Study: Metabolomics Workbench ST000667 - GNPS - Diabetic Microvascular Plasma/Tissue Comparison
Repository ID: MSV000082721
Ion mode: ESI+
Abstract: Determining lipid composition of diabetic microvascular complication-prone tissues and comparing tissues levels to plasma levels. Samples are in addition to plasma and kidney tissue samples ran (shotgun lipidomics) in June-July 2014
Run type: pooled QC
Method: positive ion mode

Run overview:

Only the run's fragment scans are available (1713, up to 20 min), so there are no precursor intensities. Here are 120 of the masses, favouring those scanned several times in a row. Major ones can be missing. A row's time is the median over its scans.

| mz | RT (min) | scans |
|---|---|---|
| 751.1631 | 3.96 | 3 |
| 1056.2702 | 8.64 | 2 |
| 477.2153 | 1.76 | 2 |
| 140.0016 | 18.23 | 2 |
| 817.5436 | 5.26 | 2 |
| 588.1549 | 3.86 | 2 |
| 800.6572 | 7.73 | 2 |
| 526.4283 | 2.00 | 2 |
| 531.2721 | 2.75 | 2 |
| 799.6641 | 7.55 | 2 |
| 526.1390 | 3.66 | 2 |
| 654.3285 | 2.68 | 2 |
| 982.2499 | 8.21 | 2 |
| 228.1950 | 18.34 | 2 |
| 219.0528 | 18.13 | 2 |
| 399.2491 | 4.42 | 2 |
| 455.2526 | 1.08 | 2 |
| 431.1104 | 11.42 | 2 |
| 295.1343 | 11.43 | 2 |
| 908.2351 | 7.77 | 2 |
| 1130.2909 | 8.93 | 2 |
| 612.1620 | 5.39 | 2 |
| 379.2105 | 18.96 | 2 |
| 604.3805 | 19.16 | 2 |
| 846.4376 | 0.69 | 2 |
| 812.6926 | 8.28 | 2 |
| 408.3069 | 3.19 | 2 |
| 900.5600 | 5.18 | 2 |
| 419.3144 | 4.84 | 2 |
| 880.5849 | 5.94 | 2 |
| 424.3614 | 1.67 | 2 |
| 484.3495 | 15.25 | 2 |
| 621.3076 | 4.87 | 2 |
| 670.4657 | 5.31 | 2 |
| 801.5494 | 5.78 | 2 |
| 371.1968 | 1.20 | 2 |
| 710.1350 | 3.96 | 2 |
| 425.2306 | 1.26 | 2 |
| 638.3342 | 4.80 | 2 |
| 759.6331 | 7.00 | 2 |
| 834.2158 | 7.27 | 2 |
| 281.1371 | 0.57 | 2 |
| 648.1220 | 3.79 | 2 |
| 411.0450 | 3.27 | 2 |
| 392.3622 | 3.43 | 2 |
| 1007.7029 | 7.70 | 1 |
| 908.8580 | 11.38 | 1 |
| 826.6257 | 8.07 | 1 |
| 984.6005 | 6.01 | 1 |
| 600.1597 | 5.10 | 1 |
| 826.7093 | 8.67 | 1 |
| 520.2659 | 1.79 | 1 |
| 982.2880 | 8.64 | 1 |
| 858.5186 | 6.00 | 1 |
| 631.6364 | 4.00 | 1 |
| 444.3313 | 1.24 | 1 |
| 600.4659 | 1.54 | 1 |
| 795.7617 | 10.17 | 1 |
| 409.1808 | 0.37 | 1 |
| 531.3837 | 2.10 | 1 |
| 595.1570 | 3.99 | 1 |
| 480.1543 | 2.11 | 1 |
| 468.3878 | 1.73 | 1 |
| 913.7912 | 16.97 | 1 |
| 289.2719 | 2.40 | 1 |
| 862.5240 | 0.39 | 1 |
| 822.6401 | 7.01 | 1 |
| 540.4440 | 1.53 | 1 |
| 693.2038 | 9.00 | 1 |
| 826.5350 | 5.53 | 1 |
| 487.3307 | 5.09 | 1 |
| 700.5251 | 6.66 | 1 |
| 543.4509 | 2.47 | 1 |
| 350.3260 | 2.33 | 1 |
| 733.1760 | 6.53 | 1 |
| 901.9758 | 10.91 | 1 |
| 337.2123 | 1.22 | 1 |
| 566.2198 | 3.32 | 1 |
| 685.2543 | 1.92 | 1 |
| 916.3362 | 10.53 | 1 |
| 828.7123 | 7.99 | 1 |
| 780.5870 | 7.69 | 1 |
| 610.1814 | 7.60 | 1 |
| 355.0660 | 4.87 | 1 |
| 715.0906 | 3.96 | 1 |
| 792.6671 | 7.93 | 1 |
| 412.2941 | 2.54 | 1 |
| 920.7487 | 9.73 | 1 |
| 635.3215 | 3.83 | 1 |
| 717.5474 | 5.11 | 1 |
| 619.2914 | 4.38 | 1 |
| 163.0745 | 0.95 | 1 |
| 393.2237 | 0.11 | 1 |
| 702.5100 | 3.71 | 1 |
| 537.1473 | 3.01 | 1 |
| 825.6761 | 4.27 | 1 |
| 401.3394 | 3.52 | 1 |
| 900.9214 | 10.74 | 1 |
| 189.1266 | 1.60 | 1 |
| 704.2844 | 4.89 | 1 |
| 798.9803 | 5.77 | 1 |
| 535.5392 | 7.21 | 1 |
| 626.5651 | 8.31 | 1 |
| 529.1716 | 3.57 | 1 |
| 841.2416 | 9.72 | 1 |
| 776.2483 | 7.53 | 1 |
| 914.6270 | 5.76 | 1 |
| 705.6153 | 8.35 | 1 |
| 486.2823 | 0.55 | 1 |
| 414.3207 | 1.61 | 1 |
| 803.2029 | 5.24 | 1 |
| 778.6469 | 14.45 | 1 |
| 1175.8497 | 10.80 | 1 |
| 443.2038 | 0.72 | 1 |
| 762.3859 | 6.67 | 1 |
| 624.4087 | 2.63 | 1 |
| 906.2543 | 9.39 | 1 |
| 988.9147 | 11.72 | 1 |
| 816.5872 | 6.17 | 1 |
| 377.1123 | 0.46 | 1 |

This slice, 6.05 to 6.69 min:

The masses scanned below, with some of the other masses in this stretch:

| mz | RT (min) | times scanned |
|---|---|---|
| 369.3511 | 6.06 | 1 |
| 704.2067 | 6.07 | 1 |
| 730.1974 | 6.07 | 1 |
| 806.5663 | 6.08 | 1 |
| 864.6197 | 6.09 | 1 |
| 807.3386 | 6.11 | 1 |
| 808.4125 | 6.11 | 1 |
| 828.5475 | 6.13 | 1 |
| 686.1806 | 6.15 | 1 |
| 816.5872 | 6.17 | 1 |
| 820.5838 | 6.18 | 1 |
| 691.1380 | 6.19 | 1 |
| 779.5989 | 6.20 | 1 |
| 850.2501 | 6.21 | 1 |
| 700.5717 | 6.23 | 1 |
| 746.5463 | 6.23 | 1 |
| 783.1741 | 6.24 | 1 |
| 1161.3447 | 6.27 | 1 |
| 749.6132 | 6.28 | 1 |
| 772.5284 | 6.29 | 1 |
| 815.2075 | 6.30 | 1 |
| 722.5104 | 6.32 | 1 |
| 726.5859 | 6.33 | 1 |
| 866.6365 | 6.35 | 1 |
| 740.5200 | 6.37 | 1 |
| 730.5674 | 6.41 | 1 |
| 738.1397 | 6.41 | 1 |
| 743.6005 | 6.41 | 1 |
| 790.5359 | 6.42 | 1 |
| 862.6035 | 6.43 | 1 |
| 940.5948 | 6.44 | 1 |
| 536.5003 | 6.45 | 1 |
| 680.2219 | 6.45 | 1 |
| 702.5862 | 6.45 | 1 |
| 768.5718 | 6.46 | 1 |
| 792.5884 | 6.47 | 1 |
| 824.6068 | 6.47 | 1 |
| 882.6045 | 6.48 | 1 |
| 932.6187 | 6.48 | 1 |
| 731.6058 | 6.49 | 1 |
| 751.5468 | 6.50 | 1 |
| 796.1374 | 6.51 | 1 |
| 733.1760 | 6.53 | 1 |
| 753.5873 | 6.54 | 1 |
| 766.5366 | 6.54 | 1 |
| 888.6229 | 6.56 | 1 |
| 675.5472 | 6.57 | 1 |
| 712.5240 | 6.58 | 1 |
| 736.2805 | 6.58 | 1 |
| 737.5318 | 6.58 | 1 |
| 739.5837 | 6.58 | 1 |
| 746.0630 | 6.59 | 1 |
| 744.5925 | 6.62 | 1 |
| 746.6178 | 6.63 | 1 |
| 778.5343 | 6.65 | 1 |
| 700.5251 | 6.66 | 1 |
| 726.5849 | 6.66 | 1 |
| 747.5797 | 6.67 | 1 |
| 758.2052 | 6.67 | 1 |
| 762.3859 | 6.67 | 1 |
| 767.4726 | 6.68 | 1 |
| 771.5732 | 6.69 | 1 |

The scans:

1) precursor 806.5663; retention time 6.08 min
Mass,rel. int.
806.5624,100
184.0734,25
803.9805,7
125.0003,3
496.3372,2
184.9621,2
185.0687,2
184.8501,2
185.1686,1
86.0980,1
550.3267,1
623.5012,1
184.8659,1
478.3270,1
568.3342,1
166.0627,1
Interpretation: Level 3: PC 38:6 | C46H80NO8P | [M+H]+. Sum composition; the individual chains are not resolved.
Peak formulas, by exact mass:
  806.5624 C46H81NO8P+ (precursor)
  550.3267 C30H49NO6P+
  496.3372 C24H51NO7P+
  184.0734 C5H15NO4P+
  125.0003 C2H6O4P+

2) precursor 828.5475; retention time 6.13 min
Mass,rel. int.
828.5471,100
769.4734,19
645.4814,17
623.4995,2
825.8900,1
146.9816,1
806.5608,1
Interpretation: Appears at about the same time as scan 1, and together they fit one molecule, C46H80NO8P, as [M+H]+ there and [M+Na]+ here. So this ion is probably C46H80NNaO8P+.
Peak formulas, by exact mass:
  828.5471 C46H80NNaO8P+ (precursor)
  769.4734 C43H71NaO8P+ (C3H9N lost)

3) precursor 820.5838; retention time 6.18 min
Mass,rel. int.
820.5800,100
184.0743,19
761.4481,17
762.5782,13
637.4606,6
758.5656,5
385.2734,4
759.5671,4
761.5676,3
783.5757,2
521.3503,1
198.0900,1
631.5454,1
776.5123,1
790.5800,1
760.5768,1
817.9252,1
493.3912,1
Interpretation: Formula only (level 4): ion C47H83NO8P+; adduct uncertain.
Peak formulas, by exact mass:
  820.5800 C47H83NO8P+ (precursor)
  762.5782 C45H81NO6P+ (C2H2O2 lost)
  761.5676 C45H80NO6P+•
  759.5671 C46H80O6P+ (CH3NO2 lost)
  637.4606 C37H66O6P+
  184.0743 C5H15NO4P+

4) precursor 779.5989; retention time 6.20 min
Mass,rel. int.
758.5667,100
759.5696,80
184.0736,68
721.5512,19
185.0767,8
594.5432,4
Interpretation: Best ion formula, uncertain: C43H85N2NaO6P+. This ion alone may not settle the call.

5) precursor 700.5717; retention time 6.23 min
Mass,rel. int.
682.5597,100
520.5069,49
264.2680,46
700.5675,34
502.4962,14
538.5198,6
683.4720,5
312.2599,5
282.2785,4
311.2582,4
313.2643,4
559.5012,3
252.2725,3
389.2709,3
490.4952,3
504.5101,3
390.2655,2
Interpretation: HexCer 18:1;O2/16:0, C40H77NO8, [M+H]+; hexosylceramide by its class-specific fragments.
Peak formulas, by exact mass:
  700.5675 C40H78NO8+ (precursor)
  682.5597 C40H76NO7+ (H2O lost)
  538.5198 C34H68NO3+
  520.5069 C34H66NO2+
  502.4962 C34H64NO+
  282.2785 C18H36NO+
  264.2680 C18H34N+

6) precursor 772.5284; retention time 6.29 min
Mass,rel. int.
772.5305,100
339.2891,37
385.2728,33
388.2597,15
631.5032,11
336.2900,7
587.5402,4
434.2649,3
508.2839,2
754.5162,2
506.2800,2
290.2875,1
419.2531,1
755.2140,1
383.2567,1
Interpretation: Probably PE O-40:9, C45H74NO7P, as [M+H]+. (p = 0.71).
Peak formulas, by exact mass:
  772.5305 C45H75NO7P+ (precursor)
  754.5162 C45H73NO6P+ (H2O lost)
  587.5402 C39H71O3+
  508.2839 C27H43NO6P+
  434.2649 C21H41NO6P+
  388.2597 C20H39NO4P+
  339.2891 C21H39O3+
  336.2900 C21H38NO2+

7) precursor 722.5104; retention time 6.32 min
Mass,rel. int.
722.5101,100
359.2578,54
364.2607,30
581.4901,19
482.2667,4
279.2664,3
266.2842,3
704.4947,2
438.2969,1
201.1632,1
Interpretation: Likely formula C41H72NO7P ([M+H]+, ion C41H73NO7P+). (p = 0.99).
Peak formulas, by exact mass:
  722.5101 C41H73NO7P+ (precursor)
  482.2667 C25H41NO6P+
  359.2578 C23H35O3+
  279.2664 C19H35O+
  266.2842 C18H36N+

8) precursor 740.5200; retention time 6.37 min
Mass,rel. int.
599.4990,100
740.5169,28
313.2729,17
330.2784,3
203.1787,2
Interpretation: PE 36:4, C41H74NO8P, [M+H]+; phosphatidylethanolamine by its class-specific fragments. Only the total of carbons and double bonds is known.
Peak formulas, by exact mass:
  740.5169 C41H75NO8P+ (precursor)
  599.4990 C39H67O4+
  313.2729 C19H37O3+

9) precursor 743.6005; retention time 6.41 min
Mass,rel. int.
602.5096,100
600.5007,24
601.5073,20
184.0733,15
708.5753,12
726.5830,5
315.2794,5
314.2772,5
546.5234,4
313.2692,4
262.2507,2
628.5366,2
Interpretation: Ion formula C42H84N2O6P+; adduct and structure open. A better scan would help confirm this.

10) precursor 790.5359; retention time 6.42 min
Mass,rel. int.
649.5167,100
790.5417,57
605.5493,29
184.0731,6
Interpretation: Best ion formula, uncertain: C45H77NO8P+.

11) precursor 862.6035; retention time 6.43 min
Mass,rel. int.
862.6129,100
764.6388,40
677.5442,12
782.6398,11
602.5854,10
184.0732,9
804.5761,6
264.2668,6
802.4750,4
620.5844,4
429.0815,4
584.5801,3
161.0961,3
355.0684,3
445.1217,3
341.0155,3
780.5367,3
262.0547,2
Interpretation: [M+H]+ of SHexCer 40:2;O2, C46H87NO11S. A better scan would help confirm this. (p = 0.92).
Peak formulas, by exact mass:
  862.6129 C46H88NO11S+ (precursor)
  764.6388 C46H86NO7+ (H2O4S lost)
  602.5854 C40H76NO2+
  584.5801 C37H78NOS+
  355.0684 C12H19O10S+
  264.2668 C18H34N+
  161.0961 C11H13O+

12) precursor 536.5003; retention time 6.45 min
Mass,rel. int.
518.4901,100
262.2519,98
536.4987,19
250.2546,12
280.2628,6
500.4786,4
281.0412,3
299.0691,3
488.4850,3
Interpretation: Likely formula C34H65NO3 ([M+H]+, ion C34H66NO3+). (p = 1.00).
Peak formulas, by exact mass:
  536.4987 C34H66NO3+ (precursor)
  518.4901 C34H64NO2+ (H2O lost)
  280.2628 C18H34NO+
  262.2519 C18H32N+

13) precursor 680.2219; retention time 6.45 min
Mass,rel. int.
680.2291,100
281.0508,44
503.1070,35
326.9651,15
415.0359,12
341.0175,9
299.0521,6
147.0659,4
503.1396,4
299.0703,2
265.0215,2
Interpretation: Likely siloxane background ion. (p = 0.95)

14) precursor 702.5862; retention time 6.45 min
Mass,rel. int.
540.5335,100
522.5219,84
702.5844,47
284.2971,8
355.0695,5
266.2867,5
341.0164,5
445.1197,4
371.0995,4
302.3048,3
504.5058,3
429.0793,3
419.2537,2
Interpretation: [M+H]+ of C40H79NO8. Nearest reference: HexCer 34:0;O2; the fit is partial. Sum composition; the individual chains are not resolved.
Peak formulas, by exact mass:
  702.5844 C40H80NO8+ (precursor)
  540.5335 C34H70NO3+
  522.5219 C34H68NO2+

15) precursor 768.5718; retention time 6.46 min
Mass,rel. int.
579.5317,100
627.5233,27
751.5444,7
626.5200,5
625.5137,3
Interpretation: Lipid: PG 34:0 (C40H79O10P, [M+NH4]+).
Peak formulas, by exact mass:
  751.5444 C40H80O10P+ (NH3 lost)
  579.5317 C37H71O4+

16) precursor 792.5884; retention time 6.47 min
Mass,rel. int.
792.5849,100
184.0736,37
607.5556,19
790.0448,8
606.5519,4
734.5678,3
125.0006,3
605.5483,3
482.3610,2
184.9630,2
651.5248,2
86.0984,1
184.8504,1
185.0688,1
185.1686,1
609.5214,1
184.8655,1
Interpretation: [M+H]+ of PC O-38:6, C46H82NO7P (rule-based lipid annotation).
Peak formulas, by exact mass:
  792.5849 C46H83NO7P+ (precursor)
  605.5483 C39H73O4+
  184.0736 C5H15NO4P+
  125.0006 C2H6O4P+

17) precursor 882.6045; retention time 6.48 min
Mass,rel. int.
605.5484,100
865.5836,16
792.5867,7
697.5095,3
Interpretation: Level 3: PI 36:1 | C45H85O13P | [M+NH4]+.
Peak formulas, by exact mass:
  865.5836 C45H86O13P+ (NH3 lost)
  605.5484 C39H73O4+

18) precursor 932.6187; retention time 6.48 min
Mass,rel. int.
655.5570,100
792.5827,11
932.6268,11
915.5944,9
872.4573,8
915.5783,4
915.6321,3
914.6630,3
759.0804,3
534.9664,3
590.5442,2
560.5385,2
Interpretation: Likely formula C49H87O13P ([M+NH4]+, ion C49H91NO13P+). (p = 0.97).
Peak formulas, by exact mass:
  932.6268 C49H91NO13P+ (precursor)
  915.5944 C49H88O13P+ (NH3 lost)

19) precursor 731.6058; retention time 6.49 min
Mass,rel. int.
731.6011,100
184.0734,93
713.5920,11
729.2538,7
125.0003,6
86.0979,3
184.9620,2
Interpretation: Lipid: SM 36:1;O2 (C41H83N2O6P, [M+H]+).
Peak formulas, by exact mass:
  731.6011 C41H84N2O6P+ (precursor)
  713.5920 C41H82N2O5P+ (H2O lost)
  184.0734 C5H15NO4P+
  125.0003 C2H6O4P+

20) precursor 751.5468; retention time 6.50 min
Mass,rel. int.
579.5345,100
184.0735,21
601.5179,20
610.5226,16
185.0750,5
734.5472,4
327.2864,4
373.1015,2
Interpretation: Comes out with scan 15, and the two masses fit one molecule, C40H79O10P, as [M+NH4]+ there and [M+H]+ here. That would make the ion C40H80O10P+.
Peak formulas, by exact mass:
  601.5179 C39H69O4+
  579.5345 C37H71O4+

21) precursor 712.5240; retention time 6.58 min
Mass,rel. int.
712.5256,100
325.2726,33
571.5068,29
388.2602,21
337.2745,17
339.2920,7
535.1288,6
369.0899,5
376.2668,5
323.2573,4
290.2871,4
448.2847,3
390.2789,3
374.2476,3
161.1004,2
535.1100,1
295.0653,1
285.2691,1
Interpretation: Likely formula C40H74NO7P ([M+H]+, ion C40H75NO7P+). (p = 0.96). Likely class: Glycerophospholipids.
Peak formulas, by exact mass:
  712.5256 C40H75NO7P+ (precursor)
  571.5068 C38H67O3+
  448.2847 C22H43NO6P+
  388.2602 C20H39NO4P+
  339.2920 C24H37N+•
  337.2745 C21H37O3+
  325.2726 C20H37O3+
  323.2573 C20H35O3+

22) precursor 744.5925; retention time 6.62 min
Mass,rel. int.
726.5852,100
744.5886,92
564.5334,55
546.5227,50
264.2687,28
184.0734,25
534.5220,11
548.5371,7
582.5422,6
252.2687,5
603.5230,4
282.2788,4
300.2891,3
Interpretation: Level 3: related to HexCer 35:1;O2, with +CH2O (+30.0106 Da). Likely C42H81NO9, observed as [M+H]+. The formula is firmer than the structure.
Peak formulas, by exact mass:
  564.5334 C36H70NO3+
  548.5371 C36H70NO2+
  546.5227 C36H68NO2+
  534.5220 C35H68NO2+
  300.2891 C18H38NO2+
  282.2788 C18H36NO+
  264.2687 C18H34N+
  252.2687 C17H34N+

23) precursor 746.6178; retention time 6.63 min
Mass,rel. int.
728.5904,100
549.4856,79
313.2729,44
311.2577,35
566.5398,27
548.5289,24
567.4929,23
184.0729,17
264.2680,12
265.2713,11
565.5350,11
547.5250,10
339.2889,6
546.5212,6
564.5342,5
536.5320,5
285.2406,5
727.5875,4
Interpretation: Tentative formulas, best first: C46H85NO4P+ 0.10.

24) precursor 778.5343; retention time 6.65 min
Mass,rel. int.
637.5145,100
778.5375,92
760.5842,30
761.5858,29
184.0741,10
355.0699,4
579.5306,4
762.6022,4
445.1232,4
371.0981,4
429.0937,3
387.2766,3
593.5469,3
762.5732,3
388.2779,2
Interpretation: Ion formula C44H77NO8P+; adduct and structure open.

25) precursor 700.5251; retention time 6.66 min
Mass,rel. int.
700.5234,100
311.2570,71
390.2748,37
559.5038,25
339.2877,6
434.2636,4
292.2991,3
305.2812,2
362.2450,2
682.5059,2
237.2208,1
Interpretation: Likely formula C39H74NO7P ([M+H]+, ion C39H75NO7P+). (p = 0.99).
Peak formulas, by exact mass:
  700.5234 C39H75NO7P+ (precursor)
  434.2636 C21H41NO6P+
  390.2748 C20H41NO4P+
  339.2877 C21H39O3+
  311.2570 C19H35O3+
  292.2991 C20H38N+

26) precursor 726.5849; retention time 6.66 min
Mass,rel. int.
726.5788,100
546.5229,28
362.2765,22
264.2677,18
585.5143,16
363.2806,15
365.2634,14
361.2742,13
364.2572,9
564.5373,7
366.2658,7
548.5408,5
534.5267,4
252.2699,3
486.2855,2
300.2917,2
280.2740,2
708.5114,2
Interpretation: Comes out with scan 22, and the two masses fit one molecule, C42H81NO9, as [M+H]+ there and [M+H-H2O]+ here. Without that clue: Level 3: HexCer 18:1;O2/18:1 | C42H79NO8 | [M+H]+.
Peak formulas, by exact mass:
  726.5788 C42H80NO8+ (precursor)
  564.5373 C36H70NO3+
  548.5408 C36H70NO2+
  546.5229 C36H68NO2+
  534.5267 C35H68NO2+
  361.2742 C23H37O3+
  264.2677 C18H34N+
  252.2699 C17H34N+

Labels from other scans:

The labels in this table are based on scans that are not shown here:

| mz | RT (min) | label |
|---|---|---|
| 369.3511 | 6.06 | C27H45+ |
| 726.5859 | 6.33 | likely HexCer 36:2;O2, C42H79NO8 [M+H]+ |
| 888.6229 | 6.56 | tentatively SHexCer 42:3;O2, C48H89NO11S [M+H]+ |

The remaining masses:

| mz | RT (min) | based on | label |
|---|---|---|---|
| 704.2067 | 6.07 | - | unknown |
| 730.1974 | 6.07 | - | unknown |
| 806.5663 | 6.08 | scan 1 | PC 38:6, C46H80NO8P [M+H]+ |
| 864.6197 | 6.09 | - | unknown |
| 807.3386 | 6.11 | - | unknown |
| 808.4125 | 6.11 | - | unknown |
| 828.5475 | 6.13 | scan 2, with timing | probably [M+Na]+ of the molecule that gives 806.5663 (PC 38:6) |
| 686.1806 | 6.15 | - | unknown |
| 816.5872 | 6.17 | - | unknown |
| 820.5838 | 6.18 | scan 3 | C47H83NO8P+ |
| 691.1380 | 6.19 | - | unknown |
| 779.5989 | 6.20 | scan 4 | tentatively C43H85N2NaO6P+ |
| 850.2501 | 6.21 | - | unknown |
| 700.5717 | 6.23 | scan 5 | HexCer 18:1;O2/16:0, C40H77NO8 [M+H]+ |
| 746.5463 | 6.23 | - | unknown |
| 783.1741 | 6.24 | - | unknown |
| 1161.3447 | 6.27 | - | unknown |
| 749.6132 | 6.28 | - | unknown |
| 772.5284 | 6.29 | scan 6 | likely PE O-40:9, C45H74NO7P [M+H]+ |
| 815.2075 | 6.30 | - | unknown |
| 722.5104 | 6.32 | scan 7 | probably C41H72NO7P [M+H]+ |
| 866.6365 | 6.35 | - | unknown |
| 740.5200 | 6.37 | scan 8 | PE 36:4, C41H74NO8P [M+H]+ |
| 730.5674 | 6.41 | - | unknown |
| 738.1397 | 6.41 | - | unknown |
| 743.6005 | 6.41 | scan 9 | probably C42H84N2O6P+ |
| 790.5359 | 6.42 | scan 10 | tentatively C45H77NO8P+ |
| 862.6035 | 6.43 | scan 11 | likely SHexCer 40:2;O2, C46H87NO11S [M+H]+ |
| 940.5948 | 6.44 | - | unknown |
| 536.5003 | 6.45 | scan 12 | probably C34H65NO3 [M+H]+ |
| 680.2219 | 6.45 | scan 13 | probably a siloxane background ion |
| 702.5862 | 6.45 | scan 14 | tentatively HexCer 34:0;O2 or an isomer, C40H79NO8 [M+H]+ |
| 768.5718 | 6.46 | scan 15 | PG 34:0 or its isomer BMP, C40H79O10P [M+NH4]+ |
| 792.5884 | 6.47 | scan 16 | PC O-38:6, C46H82NO7P [M+H]+ |
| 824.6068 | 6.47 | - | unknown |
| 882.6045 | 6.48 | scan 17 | PI 36:1, C45H85O13P [M+NH4]+ |
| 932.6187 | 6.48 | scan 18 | probably C49H87O13P [M+NH4]+ |
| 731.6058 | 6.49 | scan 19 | SM 36:1;O2, C41H83N2O6P [M+H]+ |
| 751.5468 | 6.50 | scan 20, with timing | probably [M+H]+ of the molecule that gives 768.5718 (PG 34:0 or its isomer BMP) |
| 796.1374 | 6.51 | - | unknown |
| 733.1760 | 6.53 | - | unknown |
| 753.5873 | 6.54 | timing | probably [M+Na]+ of the molecule that gives 731.6058 (SM 36:1;O2) |
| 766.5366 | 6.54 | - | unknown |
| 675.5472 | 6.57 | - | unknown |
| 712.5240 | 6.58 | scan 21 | probably C40H74NO7P [M+H]+ |
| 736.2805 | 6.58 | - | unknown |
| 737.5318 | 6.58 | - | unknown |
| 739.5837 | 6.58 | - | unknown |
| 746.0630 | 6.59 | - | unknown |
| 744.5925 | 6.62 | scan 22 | probably C42H81NO9 [M+H]+ |
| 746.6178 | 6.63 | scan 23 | unknown |
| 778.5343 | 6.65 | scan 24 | probably C44H77NO8P+ |
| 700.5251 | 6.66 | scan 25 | probably C39H74NO7P [M+H]+ |
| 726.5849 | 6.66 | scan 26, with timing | HexCer 18:1;O2/18:1, C42H79NO8 [M+H]+, though it may just be [M+H-H2O]+ of the molecule that gives 744.5925 (C42H81NO9) |
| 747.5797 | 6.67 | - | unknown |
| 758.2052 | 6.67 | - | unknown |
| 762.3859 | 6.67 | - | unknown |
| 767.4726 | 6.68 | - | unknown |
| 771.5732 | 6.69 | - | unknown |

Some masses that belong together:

- At 6.08 min, 2 masses probably come from one molecule, PC 38:6 (C46H80NO8P): 806.5663 [M+H]+ and 828.5475 [M+Na]+.
- At 6.46 min, 2 masses probably come from one molecule, PG 34:0 or its isomer BMP (C40H79O10P): 768.5718 [M+NH4]+ and 751.5468 [M+H]+.
- At 6.49 min, 2 masses probably come from one molecule, SM 36:1;O2 (C41H83N2O6P): 731.6058 [M+H]+ and 753.5873 [M+Na]+.